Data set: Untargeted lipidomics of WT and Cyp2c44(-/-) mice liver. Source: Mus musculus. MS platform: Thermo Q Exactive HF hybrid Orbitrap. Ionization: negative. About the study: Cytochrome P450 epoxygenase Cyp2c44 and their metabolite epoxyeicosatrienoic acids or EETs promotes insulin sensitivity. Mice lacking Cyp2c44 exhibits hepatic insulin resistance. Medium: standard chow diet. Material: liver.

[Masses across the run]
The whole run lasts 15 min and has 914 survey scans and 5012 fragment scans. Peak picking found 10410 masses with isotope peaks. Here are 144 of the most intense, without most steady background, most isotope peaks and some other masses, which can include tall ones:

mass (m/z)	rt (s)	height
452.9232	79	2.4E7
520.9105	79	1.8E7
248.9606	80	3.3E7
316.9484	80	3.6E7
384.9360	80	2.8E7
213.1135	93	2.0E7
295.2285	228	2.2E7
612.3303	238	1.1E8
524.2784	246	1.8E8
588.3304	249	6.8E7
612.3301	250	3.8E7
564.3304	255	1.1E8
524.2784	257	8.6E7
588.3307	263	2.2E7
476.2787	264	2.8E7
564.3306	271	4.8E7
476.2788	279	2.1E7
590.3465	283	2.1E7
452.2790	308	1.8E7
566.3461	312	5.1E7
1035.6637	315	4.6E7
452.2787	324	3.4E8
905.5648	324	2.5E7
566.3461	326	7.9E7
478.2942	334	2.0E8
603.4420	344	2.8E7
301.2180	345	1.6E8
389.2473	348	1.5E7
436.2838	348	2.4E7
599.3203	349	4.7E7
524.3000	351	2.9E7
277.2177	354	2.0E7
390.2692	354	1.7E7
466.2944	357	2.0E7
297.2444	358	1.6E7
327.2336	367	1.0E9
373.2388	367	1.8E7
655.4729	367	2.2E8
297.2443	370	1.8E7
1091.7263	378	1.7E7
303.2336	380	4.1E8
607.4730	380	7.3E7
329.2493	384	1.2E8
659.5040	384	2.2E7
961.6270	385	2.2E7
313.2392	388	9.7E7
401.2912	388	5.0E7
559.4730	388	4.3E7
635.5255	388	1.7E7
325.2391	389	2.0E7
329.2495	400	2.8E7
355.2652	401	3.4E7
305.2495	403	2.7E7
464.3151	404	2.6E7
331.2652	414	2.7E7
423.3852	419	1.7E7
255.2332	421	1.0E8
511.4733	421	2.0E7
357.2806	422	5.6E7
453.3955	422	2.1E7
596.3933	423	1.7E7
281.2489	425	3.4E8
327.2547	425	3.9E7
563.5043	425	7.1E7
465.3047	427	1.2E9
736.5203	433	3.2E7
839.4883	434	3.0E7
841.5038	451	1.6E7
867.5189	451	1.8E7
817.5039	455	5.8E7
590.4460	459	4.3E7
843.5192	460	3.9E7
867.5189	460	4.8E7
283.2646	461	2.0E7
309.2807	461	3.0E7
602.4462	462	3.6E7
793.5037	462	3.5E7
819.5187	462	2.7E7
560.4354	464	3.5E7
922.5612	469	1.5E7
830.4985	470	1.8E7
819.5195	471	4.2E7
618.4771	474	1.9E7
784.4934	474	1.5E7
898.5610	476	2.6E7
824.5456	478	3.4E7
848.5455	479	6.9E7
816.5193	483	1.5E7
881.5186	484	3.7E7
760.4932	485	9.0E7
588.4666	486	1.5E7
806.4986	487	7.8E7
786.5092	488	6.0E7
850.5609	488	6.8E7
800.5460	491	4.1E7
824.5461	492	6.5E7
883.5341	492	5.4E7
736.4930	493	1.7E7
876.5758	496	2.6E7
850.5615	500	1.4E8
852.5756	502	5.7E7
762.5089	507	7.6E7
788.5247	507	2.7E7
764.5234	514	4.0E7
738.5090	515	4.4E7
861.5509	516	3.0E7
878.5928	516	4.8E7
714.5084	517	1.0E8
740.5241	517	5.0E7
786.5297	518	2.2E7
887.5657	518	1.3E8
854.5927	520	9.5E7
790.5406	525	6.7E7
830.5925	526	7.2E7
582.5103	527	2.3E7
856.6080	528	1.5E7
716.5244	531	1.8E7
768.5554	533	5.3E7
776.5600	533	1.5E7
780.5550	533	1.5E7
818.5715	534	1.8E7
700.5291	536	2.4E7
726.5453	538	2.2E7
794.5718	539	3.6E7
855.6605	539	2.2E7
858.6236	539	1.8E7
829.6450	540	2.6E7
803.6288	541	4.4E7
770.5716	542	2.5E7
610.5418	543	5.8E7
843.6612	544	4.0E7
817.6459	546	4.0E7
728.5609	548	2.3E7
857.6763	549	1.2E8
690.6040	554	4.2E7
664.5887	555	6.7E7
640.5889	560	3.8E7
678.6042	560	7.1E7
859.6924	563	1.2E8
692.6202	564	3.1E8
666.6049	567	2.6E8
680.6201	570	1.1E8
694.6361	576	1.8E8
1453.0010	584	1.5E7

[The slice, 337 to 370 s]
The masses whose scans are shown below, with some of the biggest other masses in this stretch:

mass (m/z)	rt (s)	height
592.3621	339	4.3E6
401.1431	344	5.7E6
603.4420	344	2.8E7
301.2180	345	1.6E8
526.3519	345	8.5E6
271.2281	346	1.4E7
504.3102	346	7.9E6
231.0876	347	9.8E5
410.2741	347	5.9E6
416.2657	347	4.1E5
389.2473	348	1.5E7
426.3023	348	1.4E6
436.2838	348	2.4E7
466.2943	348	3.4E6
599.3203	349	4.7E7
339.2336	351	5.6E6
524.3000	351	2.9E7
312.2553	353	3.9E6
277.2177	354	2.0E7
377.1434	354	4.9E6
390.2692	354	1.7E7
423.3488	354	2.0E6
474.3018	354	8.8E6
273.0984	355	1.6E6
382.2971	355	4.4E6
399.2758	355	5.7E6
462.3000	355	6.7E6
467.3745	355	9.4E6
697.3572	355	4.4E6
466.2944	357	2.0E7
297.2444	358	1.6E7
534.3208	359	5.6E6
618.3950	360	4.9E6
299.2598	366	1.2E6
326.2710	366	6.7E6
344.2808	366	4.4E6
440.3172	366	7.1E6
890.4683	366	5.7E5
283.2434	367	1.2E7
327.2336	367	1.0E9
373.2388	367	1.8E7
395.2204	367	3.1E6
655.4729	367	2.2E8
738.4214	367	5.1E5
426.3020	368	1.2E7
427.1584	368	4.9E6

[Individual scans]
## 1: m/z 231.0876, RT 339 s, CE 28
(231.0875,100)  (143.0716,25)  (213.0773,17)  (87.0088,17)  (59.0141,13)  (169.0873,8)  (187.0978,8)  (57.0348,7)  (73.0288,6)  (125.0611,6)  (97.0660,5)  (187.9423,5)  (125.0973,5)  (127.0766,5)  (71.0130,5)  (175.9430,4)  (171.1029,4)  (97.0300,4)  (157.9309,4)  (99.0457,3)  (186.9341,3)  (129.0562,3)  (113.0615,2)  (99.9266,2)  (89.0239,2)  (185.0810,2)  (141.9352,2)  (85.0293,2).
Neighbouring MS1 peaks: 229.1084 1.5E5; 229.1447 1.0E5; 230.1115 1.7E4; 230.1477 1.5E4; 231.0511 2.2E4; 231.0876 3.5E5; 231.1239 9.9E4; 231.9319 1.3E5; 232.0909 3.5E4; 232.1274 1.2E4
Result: Composition C10H15O6-; not identified further. Confidence 1.00.
Peak formulas, by exact mass:
  57.0348: C3H5O- loss of C7H10O5
  59.0141: C2H3O2- loss of C8H12O4
  73.0288: C3H5O2- loss of C7H10O4
  85.0293: C4H5O2- loss of C6H10O4
  87.0088: C3H3O3- loss of C7H12O3
  89.0239: C3H5O3- loss of C7H10O3
  97.0300: C5H5O2- loss of C5H10O4
  97.0660: C6H9O- loss of C4H6O5
  99.0457: C5H7O2- loss of C5H8O4
  113.0615: C6H9O2- loss of C4H6O4
  125.0611: C7H9O2- loss of C3H6O4
  125.0973: C8H13O- loss of C2H2O5
  127.0766: C7H11O2- loss of C3H4O4
  129.0562: C6H9O3- loss of C4H6O3
  143.0716: C7H11O3- loss of C3H4O3
  169.0873: C9H13O3- loss of CH2O3
  187.0978: C9H15O4- loss of CO2
  213.0773: C10H13O5- loss of H2O
  231.0875: precursor

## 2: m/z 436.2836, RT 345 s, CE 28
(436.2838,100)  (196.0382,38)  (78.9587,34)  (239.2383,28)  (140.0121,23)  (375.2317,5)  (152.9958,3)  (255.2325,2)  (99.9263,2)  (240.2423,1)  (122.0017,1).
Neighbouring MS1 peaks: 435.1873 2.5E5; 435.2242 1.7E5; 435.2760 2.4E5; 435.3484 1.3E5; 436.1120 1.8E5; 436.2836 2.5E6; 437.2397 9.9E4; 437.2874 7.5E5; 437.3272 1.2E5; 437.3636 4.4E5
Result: Composition C21H43NO6P-; not identified further. Confidence 1.00. Likely class: Glycerophospholipids.
Peak formulas, by exact mass:
  78.9587: O3P-
  140.0121: C2H7NO4P-
  152.9958: C3H6O5P-
  196.0382: C5H11NO5P-
  239.2383: C16H31O- loss of C5H12NO5P
  255.2325: C16H31O2- loss of C5H12NO4P
  375.2317: C19H36O5P- loss of C2H7NO
  436.2838: precursor

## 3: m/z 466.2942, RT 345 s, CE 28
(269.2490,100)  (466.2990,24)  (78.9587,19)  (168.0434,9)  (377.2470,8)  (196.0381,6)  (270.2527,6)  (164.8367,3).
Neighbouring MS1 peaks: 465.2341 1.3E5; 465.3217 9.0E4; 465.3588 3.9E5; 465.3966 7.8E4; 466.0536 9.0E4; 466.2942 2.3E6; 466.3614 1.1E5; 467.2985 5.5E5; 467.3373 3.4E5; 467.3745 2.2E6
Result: LPE 17:0, C22H46NO7P, [M-H]-; lysophosphatidylethanolamine by its class-specific fragments. The spectrum gives chain length, not branching or attachment site.
Peak formulas, by exact mass:
  78.9587: O3P-
  168.0434: C4H11NO4P-
  196.0381: C5H11NO5P-
  269.2490: C17H33O2- loss of C5H12NO5P
  377.2470: C19H38O5P- loss of C3H7NO2
  466.2990: precursor

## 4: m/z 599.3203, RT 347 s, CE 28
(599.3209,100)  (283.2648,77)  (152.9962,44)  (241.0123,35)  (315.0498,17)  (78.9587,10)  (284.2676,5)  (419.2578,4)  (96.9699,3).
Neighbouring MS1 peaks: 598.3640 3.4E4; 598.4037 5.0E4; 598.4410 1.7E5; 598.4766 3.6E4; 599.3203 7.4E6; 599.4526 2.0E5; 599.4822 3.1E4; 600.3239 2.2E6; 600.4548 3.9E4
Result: Lipid: LPI 18:0 (C27H53O12P, [M-H]-). The spectrum gives chain length, not branching or attachment site.
Peak formulas, by exact mass:
  78.9587: O3P-
  152.9962: C3H6O5P-
  241.0123: C6H10O8P-
  283.2648: C18H35O2-
  315.0498: C9H16O10P-
  419.2578: C21H40O6P- loss of C6H12O6
  599.3209: precursor

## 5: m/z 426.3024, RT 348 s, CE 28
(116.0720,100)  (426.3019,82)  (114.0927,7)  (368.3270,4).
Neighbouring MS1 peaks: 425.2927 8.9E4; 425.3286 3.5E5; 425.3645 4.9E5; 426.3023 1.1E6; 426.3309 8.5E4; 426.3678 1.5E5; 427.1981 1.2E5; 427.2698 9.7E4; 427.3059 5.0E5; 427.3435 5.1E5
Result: [M-H]- of FA 22:6 amide of valine, C27H41NO3. Confidence 0.91.
Peak formulas, by exact mass:
  114.0927: C6H12NO-
  116.0720: C5H10NO2-
  426.3019: precursor

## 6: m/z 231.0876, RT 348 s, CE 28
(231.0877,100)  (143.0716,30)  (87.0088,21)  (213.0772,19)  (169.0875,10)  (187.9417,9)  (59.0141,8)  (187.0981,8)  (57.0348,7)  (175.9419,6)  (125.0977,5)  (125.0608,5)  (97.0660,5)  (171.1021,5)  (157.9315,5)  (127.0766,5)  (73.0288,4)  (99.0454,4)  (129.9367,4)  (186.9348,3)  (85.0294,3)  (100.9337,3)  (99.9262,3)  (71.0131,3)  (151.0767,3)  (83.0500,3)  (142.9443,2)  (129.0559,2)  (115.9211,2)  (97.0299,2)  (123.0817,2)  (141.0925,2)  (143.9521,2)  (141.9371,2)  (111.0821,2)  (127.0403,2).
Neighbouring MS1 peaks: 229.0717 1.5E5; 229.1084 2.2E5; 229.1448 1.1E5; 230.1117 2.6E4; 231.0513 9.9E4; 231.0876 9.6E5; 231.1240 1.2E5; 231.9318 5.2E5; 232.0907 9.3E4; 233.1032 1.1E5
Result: Composition C10H15O6-; not identified further. Confidence 0.99.
Peak formulas, by exact mass:
  57.0348: C3H5O- loss of C7H10O5
  59.0141: C2H3O2- loss of C8H12O4
  71.0131: C3H3O2- loss of C7H12O4
  73.0288: C3H5O2- loss of C7H10O4
  83.0500: C5H7O- loss of C5H8O5
  85.0294: C4H5O2- loss of C6H10O4
  87.0088: C3H3O3- loss of C7H12O3
  97.0299: C5H5O2- loss of C5H10O4
  97.0660: C6H9O- loss of C4H6O5
  99.0454: C5H7O2- loss of C5H8O4
  111.0821: C7H11O- loss of C3H4O5
  123.0817: C8H11O- loss of C2H4O5
  125.0608: C7H9O2- loss of C3H6O4
  125.0977: C8H13O- loss of C2H2O5
  127.0403: C6H7O3- loss of C4H8O3
  127.0766: C7H11O2- loss of C3H4O4
  129.0559: C6H9O3- loss of C4H6O3
  141.0925: C8H13O2- loss of C2H2O4
  143.0716: C7H11O3- loss of C3H4O3
  151.0767: C9H11O2- loss of CH4O4
  169.0875: C9H13O3- loss of CH2O3
  187.0981: C9H15O4- loss of CO2
  213.0772: C10H13O5- loss of H2O
  231.0877: precursor

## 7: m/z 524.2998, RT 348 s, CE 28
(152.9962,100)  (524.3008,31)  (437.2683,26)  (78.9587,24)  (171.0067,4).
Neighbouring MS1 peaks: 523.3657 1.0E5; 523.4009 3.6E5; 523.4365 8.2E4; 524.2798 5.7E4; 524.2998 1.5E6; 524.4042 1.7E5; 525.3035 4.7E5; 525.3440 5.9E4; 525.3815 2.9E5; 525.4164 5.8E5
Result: Lipid LPS 18:0 (C24H48NO9P, [M-H]-), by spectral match. The spectrum gives chain length, not branching or attachment site. Belongs to lysophosphatidylserine.
Peak formulas, by exact mass:
  78.9587: O3P-
  152.9962: C3H6O5P-
  171.0067: C3H8O6P-
  437.2683: C21H42O7P- loss of C3H5NO2
  524.3008: precursor

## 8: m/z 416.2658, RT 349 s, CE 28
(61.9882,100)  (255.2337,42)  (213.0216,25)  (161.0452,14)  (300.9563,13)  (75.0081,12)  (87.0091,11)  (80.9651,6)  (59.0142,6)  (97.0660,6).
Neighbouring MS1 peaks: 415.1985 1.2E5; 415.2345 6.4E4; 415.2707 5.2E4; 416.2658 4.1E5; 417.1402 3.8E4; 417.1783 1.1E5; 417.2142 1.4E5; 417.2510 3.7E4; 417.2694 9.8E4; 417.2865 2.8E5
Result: Precursor ion composition C21H38NO7-; no structure assigned.
Peak formulas, by exact mass:
  59.0142: C2H3O2-
  75.0081: C2H3O3-
  87.0091: C3H3O3-
  97.0660: C6H9O-
  161.0452: C6H9O5-
  255.2337: C16H31O2- loss of C5H7NO5

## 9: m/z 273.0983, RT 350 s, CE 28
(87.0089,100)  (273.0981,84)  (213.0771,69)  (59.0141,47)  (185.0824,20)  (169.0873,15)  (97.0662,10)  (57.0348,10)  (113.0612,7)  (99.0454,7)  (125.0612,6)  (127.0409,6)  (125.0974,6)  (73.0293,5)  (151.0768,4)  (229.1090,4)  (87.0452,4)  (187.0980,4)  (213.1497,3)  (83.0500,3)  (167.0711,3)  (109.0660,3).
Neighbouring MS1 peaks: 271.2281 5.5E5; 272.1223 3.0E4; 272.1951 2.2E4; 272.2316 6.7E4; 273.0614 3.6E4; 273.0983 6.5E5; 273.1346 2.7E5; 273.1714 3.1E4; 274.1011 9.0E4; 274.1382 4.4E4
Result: Composition C12H17O7-; not identified further. Confidence 0.99.
Peak formulas, by exact mass:
  57.0348: C3H5O-
  59.0141: C2H3O2-
  73.0293: C3H5O2-
  87.0089: C3H3O3- loss of C9H14O4
  97.0662: C6H9O- loss of C6H8O6
  99.0454: C5H7O2- loss of C7H10O5
  113.0612: C6H9O2- loss of C6H8O5
  125.0612: C7H9O2- loss of C5H8O5
  125.0974: C8H13O- loss of C4H4O6
  127.0409: C6H7O3- loss of C6H10O4
  151.0768: C9H11O2- loss of C3H6O5
  169.0873: C9H13O3- loss of C3H4O4
  185.0824: C9H13O4- loss of C3H4O3
  213.0771: C10H13O5- loss of C2H4O2
  273.0981: precursor

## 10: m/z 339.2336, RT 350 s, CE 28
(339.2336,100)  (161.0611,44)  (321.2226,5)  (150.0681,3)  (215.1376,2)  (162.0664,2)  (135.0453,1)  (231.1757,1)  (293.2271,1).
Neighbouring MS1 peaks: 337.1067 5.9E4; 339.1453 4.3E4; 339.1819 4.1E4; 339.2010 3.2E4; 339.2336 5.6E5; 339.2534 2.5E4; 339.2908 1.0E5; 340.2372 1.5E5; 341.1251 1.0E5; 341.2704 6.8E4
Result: Ion C23H31O2-, likely [M-H]- of C23H32O2; structure open. Confidence 0.97.
Peak formulas, by exact mass:
  161.0611: C10H9O2- loss of C13H22
  321.2226: C23H29O- loss of H2O
  339.2336: precursor

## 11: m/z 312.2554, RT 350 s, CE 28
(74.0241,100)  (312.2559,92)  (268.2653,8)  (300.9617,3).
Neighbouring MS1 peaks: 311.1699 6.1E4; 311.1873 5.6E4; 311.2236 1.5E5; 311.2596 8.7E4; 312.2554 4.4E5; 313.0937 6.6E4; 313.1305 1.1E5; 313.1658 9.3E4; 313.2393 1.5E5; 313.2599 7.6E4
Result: [M-H]- of C18H35NO3: N-palmitoylglycine, CCCCCCCCCCCCCCCC(=O)NCC(=O)O, or an isomer much like it. Confidence 0.94. Likely class: Carboxylic acids and derivatives.
Peak formulas, by exact mass:
  74.0241: C2H4NO2-
  268.2653: C17H34NO- loss of CO2
  312.2559: precursor

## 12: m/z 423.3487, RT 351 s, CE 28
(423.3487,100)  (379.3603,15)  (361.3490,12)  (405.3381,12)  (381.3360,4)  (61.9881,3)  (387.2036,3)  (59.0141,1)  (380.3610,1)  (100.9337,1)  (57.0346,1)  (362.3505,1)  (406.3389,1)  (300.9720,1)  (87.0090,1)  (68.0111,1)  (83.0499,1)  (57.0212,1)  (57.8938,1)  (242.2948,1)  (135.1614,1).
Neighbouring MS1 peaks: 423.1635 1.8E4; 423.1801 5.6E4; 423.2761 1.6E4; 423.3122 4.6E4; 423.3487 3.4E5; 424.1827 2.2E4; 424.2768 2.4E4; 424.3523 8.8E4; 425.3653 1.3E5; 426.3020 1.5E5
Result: Composition C26H47O4-; not identified further. Confidence 1.00.
Peak formulas, by exact mass:
  57.0346: C3H5O-
  59.0141: C2H3O2-
  83.0499: C5H7O-
  87.0090: C3H3O3-
  361.3490: C25H45O- loss of CH2O3
  379.3603: C25H47O2- loss of CO2
  405.3381: C26H45O3- loss of H2O
  423.3487: precursor

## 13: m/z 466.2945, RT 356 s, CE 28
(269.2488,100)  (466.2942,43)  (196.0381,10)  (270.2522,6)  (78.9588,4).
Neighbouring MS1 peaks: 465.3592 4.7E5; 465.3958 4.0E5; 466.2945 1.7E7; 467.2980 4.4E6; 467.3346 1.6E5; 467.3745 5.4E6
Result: LPE 17:0, C22H46NO7P, [M-H]-; lysophosphatidylethanolamine by its class-specific fragments. The spectrum gives chain length, not branching or attachment site.
Peak formulas, by exact mass:
  78.9588: O3P-
  196.0381: C5H11NO5P-
  269.2488: C17H33O2- loss of C5H12NO5P
  466.2942: precursor

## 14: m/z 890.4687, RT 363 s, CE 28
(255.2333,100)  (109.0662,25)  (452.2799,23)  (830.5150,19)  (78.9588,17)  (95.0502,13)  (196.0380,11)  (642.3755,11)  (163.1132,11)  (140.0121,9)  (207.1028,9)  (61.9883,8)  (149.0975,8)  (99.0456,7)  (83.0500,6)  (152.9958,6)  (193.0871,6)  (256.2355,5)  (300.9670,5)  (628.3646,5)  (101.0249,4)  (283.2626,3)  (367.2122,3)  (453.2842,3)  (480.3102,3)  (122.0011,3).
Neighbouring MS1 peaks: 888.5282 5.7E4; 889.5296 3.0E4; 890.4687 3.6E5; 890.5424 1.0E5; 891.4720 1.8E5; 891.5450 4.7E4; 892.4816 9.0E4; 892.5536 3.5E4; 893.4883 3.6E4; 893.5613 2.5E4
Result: By mass alone: 163.1132 C11H15O-, 149.0975 C10H13O-, 109.0662 C7H9O-, 99.0456 C5H7O2-, 95.0502 C6H7O-. Formula: undetermined. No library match.

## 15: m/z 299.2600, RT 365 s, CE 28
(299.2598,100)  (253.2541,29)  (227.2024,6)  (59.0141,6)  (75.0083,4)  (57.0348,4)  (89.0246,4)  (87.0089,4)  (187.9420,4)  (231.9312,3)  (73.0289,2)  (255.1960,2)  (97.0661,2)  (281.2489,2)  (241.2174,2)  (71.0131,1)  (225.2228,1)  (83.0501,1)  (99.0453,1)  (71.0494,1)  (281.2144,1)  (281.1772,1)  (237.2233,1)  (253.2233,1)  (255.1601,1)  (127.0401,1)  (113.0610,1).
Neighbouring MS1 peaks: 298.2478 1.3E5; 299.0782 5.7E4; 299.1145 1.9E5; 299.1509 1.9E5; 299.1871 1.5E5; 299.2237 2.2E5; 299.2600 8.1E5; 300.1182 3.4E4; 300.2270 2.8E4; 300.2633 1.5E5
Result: Composition C18H35O3-; not identified further. Confidence 1.00.
Peak formulas, by exact mass:
  57.0348: C3H5O-
  59.0141: C2H3O2-
  71.0131: C3H3O2-
  73.0289: C3H5O2-
  75.0083: C2H3O3-
  83.0501: C5H7O-
  87.0089: C3H3O3-
  89.0246: C3H5O3-
  97.0661: C6H9O-
  225.2228: C15H29O- loss of C3H6O2
  227.2024: C14H27O2- loss of C4H8O
  241.2174: C15H29O2- loss of C3H6O
  253.2541: C17H33O- loss of CH2O2
  255.1960: C15H27O3- loss of C3H8
  281.2489: C18H33O2- loss of H2O
  299.2598: precursor

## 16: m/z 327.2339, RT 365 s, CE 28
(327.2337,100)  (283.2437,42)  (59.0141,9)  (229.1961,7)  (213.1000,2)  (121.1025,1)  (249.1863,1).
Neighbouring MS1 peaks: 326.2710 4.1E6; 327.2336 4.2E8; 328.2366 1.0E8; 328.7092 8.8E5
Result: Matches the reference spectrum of FA 22:6: C22H32O2, ion [M-H]-. (fatty acid).
Peak formulas, by exact mass:
  59.0141: C2H3O2-
  121.1025: C9H13-
  229.1961: C17H25- loss of C5H6O2
  249.1863: C16H25O2- loss of C6H6
  283.2437: C21H31- loss of CO2
  327.2337: precursor

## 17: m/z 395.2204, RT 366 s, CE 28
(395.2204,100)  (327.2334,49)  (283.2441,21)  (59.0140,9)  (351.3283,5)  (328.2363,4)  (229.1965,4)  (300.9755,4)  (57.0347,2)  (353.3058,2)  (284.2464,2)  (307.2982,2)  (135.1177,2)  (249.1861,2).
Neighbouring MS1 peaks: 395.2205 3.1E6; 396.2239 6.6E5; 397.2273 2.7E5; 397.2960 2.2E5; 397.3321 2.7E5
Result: Appears at about the same time as scan 16, and together they fit one molecule, C22H32O2, as [M-H]- there and [M-H+HCOONa]- here. [M-H+HCOONa]- of FA 22:6, C22H32O2. Another ion of the same compound would help confirm this. Confidence 0.93.
Peak formulas, by exact mass:
  57.0347: C3H5O-
  59.0140: C2H3O2-
  229.1965: C17H25- loss of C6H7NaO4
  283.2441: C21H31- loss of C2HNaO4
  327.2334: C22H31O2- loss of CHNaO2
  395.2204: precursor

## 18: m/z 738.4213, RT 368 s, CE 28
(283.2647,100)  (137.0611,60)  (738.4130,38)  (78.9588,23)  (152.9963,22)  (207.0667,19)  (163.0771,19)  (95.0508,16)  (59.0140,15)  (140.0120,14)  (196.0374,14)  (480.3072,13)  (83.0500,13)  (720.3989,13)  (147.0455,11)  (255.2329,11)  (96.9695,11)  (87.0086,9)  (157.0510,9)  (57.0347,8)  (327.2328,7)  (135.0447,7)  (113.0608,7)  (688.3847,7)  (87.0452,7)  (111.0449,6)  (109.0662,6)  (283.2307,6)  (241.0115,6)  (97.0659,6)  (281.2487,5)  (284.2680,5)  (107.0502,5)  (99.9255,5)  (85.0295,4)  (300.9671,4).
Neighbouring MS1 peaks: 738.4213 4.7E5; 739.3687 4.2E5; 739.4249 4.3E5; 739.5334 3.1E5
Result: By mass alone: 157.0510 C7H9O4-, 113.0608 C6H9O2-, 109.0662 C7H9O-, 97.0659 C6H9O-, 95.0508 C6H7O-, 87.0452 C4H7O2-, 87.0086 C3H3O3-, 59.0140 C2H3O2-, 57.0347 C3H5O-. Formula: undetermined. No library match.

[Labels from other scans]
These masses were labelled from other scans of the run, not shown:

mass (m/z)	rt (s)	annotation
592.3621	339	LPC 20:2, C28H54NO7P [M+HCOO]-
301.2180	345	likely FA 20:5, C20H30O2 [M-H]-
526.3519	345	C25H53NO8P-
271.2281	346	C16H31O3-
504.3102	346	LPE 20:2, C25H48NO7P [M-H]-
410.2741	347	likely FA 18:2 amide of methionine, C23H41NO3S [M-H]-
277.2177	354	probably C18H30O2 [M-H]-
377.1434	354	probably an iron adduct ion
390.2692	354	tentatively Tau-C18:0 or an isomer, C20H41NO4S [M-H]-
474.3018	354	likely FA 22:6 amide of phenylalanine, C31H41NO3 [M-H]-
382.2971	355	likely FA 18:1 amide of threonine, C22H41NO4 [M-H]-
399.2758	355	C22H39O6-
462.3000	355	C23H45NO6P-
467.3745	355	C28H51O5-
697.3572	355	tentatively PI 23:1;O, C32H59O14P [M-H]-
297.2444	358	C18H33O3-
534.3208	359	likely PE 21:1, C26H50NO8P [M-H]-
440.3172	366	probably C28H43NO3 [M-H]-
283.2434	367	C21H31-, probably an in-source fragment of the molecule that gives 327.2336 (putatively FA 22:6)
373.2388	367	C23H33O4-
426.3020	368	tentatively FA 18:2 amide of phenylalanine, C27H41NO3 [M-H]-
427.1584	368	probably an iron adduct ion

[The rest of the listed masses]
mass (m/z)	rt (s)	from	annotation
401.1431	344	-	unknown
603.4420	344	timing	probably [2M-H]- of the molecule that gives 301.2180 (likely FA 20:5)
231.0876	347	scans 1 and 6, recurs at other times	C10H15O6- (perhaps background, or a peak's tail)
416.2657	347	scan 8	C21H38NO7-
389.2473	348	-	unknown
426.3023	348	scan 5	FA 22:6 amide of valine, C27H41NO3 [M-H]-
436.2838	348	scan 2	C21H43NO6P-
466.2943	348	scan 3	LPE 17:0, C22H46NO7P [M-H]-
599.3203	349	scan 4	LPI 18:0, C27H53O12P [M-H]-
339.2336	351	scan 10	probably C23H32O2 [M-H]-
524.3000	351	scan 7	putatively LPS 18:0, C24H48NO9P [M-H]-
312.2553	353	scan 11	N-palmitoylglycine or an isomer, C18H35NO3 [M-H]-
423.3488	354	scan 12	C26H47O4-
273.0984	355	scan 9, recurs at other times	C12H17O7- (perhaps background, or a peak's tail)
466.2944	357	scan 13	LPE 17:0, C22H46NO7P [M-H]-
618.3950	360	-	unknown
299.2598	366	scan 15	C18H35O3-
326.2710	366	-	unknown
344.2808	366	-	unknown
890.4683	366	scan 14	unknown
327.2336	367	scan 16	putatively FA 22:6, C22H32O2 [M-H]-
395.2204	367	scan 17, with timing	probably [M-H+HCOONa]- of the molecule that gives 327.2336 (putatively FA 22:6)
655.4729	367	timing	probably [2M-H]- of the molecule that gives 327.2336 (putatively FA 22:6)
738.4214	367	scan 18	unknown

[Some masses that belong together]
- At 345 s, 2 masses probably come from one molecule, likely FA 20:5 (C20H30O2): 301.2180 [M-H]- and 603.4420 [2M-H]-.
- At 367 s, 4 masses probably come from one molecule, putatively FA 22:6 (C22H32O2): 327.2336 [M-H]-, 395.2204 [M-H+HCOONa]-, 655.4729 [2M-H]- and 283.2434 fragment.